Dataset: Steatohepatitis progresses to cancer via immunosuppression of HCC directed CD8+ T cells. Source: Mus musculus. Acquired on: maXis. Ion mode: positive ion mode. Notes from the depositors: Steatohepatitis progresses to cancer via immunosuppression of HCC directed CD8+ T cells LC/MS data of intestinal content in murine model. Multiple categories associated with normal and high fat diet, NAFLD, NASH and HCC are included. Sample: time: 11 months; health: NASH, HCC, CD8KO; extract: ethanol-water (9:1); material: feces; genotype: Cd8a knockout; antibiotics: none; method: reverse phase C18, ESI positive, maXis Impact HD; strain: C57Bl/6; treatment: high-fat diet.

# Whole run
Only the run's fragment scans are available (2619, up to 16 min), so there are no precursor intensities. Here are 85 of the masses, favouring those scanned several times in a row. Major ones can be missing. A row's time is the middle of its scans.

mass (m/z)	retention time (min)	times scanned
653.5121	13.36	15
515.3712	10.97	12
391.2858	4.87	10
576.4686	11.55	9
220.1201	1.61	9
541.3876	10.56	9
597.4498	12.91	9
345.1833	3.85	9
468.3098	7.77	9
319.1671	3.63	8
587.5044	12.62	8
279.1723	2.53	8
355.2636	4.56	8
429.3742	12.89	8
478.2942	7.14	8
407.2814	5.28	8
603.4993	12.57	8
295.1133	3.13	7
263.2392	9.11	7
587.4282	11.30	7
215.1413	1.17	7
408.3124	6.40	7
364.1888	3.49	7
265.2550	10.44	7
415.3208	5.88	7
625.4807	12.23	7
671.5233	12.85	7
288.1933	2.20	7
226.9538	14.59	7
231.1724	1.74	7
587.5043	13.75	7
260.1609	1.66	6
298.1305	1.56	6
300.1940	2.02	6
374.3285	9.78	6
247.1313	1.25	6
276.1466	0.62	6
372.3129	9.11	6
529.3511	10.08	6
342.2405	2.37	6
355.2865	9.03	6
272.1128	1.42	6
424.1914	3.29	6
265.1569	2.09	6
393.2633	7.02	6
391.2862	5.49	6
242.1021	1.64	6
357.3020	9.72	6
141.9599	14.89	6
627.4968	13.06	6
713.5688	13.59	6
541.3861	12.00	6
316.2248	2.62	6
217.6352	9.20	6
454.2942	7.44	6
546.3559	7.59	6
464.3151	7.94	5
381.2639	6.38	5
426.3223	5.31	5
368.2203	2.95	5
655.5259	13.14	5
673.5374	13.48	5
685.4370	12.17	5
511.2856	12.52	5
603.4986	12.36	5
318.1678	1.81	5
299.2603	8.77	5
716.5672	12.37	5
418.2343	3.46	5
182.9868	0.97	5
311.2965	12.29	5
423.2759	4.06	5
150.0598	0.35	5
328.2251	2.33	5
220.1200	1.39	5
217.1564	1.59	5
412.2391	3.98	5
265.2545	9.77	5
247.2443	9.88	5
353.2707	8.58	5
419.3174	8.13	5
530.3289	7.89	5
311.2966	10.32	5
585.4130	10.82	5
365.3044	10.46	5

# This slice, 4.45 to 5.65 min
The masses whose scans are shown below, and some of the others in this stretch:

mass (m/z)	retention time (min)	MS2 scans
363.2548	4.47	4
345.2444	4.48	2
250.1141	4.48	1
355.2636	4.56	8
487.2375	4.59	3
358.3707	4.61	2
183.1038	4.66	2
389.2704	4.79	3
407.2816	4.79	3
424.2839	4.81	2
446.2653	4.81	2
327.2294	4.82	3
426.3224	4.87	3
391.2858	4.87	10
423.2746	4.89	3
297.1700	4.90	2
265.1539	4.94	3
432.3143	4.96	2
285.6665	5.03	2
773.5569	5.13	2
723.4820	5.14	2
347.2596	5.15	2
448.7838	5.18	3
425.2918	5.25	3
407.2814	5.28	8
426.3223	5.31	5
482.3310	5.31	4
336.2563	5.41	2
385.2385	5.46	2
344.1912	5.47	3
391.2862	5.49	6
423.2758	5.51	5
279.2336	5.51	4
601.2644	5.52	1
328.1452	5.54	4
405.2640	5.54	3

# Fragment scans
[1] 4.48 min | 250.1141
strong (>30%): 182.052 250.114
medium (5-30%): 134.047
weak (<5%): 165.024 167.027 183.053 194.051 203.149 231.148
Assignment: C11H16N5S+; most likely C11H15N5S as [M+H]+. No structure assigned.
Structure candidates for C11H15N5S [M+H]+, most likely first:
  N-(3-methylbut-2-enyl)-2-methylsulfanyl-7H-purin-6-amine, CSc1nc(NCC=C(C)C)c2[nH]cnc2n1: 0.34
  something else: 0.66
Peak formulas, by exact mass:
  134.047 C5H4N5+ (loss of C6H12S)
  165.024 C6H5N4S+ (loss of C5H11N)
  182.052 C6H8N5S+ (loss of C5H8)
  194.051 C7H8N5S+ (loss of C4H8)
  250.114 precursor

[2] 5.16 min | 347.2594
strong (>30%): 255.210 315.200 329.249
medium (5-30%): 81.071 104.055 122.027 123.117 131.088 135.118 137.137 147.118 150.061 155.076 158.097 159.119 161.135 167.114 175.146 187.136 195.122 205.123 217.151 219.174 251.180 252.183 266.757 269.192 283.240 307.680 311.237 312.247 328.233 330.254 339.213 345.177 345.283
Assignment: Ion formula C22H35O3+; adduct and structure open.
Peak formulas, by exact mass:
  81.071 C6H9+
  123.117 C9H15+
  131.088 C10H11+
  135.118 C10H15+
  147.118 C11H15+
  159.119 C12H15+ (loss of C10H20O3)
  161.135 C12H17+ (loss of C10H18O3)
  205.123 C13H17O2+ (loss of C9H18O)
  219.174 C15H23O+ (loss of C7H12O2)
  251.180 C19H23+
  255.210 C19H27+ (loss of C3H8O3)
  269.192 C19H25O+
  311.237 C22H31O+ (loss of 2 H2O)
  329.249 C22H33O2+ (loss of H2O)

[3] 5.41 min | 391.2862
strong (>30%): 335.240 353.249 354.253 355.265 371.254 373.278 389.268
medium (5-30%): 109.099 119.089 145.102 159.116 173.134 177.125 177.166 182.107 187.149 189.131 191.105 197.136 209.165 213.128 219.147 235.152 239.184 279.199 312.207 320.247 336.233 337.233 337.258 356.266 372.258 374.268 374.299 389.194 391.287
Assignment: Ion formula C24H39O4+; adduct and structure open.

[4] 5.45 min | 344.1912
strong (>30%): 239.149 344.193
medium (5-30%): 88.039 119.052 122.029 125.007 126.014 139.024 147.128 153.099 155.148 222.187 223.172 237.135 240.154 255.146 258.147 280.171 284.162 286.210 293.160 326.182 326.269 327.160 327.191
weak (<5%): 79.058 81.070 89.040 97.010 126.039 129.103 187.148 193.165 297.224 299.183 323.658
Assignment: Tentative composition C17H30NO4S+. A better scan would help confirm this.
Peak formulas, by exact mass:
  81.070 C6H9+
  88.039 C3H6NO2+
  97.010 C5H5S+
  119.052 C5H11OS+
  122.029 C3H8NO2S+
  125.007 C6H5OS+
  126.039 C6H8NS+
  187.148 C14H19+
  222.187 C14H24NO+ (loss of C3H6O3S)
  223.172 C14H23O2+ (loss of C3H7NO2S)
  239.149 C14H23OS+ (loss of C3H7NO3)
  326.182 C17H28NO3S+ (loss of H2O)
  344.193 precursor

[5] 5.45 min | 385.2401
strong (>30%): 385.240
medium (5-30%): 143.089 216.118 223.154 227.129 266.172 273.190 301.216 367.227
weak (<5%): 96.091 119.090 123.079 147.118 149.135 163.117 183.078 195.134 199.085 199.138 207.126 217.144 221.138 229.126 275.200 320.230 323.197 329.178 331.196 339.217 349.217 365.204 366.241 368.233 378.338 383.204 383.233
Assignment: Tentative composition C24H33O4+. A better scan would help confirm this.

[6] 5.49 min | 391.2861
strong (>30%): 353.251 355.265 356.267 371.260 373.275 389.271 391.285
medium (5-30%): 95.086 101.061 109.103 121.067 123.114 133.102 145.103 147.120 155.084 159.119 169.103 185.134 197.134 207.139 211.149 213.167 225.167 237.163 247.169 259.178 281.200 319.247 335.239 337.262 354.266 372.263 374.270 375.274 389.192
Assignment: Ion formula C24H39O4+; adduct and structure open.

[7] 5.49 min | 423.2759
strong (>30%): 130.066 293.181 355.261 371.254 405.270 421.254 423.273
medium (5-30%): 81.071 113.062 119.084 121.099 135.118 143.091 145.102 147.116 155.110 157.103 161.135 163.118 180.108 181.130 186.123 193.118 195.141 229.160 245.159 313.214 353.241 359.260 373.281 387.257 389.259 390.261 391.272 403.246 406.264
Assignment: Tentative composition C24H39O6+. A better scan would help confirm this.

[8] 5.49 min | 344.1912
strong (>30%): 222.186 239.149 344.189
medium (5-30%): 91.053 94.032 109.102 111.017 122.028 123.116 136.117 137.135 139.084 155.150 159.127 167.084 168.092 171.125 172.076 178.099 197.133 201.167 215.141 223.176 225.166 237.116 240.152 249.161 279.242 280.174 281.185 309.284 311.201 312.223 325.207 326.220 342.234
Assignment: Tentative composition C17H30NO4S+. A better scan would help confirm this.

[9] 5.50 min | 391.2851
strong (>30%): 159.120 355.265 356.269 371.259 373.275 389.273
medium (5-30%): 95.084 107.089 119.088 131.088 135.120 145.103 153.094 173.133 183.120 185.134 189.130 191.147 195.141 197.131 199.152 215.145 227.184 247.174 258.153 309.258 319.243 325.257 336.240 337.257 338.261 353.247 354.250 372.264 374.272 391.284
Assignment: Ion formula C24H39O4+; adduct and structure open.

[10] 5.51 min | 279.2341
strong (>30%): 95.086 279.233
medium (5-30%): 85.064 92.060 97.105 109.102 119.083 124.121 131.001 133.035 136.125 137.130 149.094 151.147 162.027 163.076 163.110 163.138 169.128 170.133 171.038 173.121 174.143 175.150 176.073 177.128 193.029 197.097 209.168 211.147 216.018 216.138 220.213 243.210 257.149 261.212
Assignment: Ion formula C18H31O2+; adduct and structure open. A better scan would help confirm this.

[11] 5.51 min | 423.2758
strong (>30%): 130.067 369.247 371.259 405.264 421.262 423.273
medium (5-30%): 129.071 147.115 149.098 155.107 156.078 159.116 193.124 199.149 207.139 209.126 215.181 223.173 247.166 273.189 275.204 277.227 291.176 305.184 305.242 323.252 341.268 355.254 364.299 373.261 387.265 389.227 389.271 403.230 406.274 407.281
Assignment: Ion formula C24H39O6+; adduct and structure open. A better scan would help confirm this.

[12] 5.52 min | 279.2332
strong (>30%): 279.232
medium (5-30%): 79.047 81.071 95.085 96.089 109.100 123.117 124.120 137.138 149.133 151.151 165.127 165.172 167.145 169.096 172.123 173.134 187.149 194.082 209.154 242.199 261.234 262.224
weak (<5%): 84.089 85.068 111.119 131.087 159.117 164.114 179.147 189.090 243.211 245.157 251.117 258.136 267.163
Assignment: Ion formula C18H31O2+; adduct and structure open.

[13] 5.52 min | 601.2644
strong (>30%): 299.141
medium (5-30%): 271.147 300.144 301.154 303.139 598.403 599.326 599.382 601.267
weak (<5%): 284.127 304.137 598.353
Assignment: C33H37N4O7+; most likely C33H36N4O7 as [M+H]+. No structure assigned. Likely class: Tetrapyrroles and derivatives.
Peak formulas, by exact mass:
  271.147 C16H19N2O2+
  284.127 C12H18N3O5+
  299.141 C17H19N2O3+
  303.139 C21H19O2+
  304.137 C20H18NO2+
  601.267 precursor

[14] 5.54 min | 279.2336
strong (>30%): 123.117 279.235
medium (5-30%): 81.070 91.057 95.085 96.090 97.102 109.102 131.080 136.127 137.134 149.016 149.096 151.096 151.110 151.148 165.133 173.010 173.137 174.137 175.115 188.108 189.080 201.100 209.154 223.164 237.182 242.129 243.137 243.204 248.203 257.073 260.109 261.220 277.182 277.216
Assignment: Candidate ion formulas, none certain: C18H31O2+ 0.87. Under C18H31O2+: peaks explained: 209.154 C13H21O2+, 151.148 C11H19+, 149.096 C10H13O+, 137.134 C10H17+, 123.117 C9H15+, 109.102 C8H13+, 97.102 C7H13+, 95.085 C7H11+, 81.070 C6H9+.

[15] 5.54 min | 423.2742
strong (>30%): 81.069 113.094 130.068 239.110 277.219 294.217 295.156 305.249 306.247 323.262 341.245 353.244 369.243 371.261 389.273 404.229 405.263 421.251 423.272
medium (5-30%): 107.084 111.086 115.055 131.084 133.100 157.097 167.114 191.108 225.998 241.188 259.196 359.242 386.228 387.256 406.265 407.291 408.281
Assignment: Ion formula C24H39O6+; adduct and structure open. A better scan would help confirm this.

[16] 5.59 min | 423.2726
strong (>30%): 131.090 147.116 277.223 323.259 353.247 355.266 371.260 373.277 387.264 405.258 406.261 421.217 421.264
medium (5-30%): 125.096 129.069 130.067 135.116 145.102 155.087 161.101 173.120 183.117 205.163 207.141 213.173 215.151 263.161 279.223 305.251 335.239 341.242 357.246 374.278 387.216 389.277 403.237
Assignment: Tentative composition C24H39O6+. A better scan would help confirm this.

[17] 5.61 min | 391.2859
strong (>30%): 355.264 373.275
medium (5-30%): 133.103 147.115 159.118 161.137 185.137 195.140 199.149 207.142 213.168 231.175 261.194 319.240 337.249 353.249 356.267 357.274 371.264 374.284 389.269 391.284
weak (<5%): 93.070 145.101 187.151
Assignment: Ion formula C24H39O4+; adduct and structure open.
Structure candidates, most likely first:
  3beta-Hydroxy-11-oxo-5beta-cholan-24-oic Acid, CC(CCC(=O)O)C1CCC2C3CCC4CC(O)CCC4(C)C3C(=O)CC12C as [M+H]+: 0.06
  cholic acid, CC(CCC(=O)O)C1CCC2C3C(O)CC4CC(O)CCC4(C)C3CC(O)C12C as [M+H-H2O]+: 0.04
  3a,7k-chenodeoxy-cholic-acid, CC(CCC(=O)O)C1CCC2C3C(=O)CC4CC(O)CCC4(C)C3CCC12C as [M+H]+: 0.04
  something else: 0.86
Peak formulas, by exact mass:
  93.070 C7H9+
  133.103 C10H13+
  145.101 C11H13+
  159.118 C12H15+
  195.140 C12H19O2+ (loss of C12H20O2)
  199.149 C15H19+ (loss of C9H20O4)
  231.175 C16H23O+ (loss of C8H16O3)
  355.264 C24H35O2+ (loss of 2 H2O)
  373.275 C24H37O3+ (loss of H2O)
  391.284 precursor

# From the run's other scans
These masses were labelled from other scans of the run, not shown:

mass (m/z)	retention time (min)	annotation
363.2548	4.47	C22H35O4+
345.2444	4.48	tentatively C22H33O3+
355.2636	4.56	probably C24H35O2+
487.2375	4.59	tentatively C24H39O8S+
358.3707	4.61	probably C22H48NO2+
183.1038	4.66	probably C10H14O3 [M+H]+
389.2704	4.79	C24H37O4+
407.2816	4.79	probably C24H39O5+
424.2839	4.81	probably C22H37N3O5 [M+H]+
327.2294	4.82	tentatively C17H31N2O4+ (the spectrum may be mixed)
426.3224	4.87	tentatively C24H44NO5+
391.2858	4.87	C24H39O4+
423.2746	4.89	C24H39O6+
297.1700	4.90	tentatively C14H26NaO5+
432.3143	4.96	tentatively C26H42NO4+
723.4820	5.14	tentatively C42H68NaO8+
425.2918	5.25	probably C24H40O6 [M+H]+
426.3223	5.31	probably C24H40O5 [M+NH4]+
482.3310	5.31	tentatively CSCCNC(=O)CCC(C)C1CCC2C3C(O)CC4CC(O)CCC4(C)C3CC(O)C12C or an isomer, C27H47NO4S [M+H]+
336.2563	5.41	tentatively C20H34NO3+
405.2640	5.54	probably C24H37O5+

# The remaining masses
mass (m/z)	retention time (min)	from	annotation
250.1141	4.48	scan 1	probably C11H15N5S [M+H]+
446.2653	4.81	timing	probably [M+Na]+ of the molecule that gives 424.2839 (C22H37N3O5)
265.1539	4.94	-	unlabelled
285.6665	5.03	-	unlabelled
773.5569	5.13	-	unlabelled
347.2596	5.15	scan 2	C22H35O3+
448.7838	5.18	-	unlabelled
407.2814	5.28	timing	probably [M+H-H2O]+ of the molecule that gives 425.2918 (C24H40O6)
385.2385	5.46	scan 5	tentatively C24H33O4+
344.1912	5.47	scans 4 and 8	tentatively C17H30NO4S+
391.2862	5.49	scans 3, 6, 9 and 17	probably C24H39O4+
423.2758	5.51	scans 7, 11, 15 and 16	tentatively C24H39O6+
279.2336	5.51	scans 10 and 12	probably C18H31O2+
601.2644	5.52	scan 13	probably C33H36N4O7 [M+H]+
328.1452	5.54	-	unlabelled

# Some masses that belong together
- At 4.81 min, 2 masses probably come from one molecule, C22H37N3O5: 424.2839 [M+H]+ and 446.2653 [M+Na]+.
- At 5.25 min, 2 masses probably come from one molecule, C24H40O6: 425.2918 [M+H]+ and 407.2814 [M+H-H2O]+.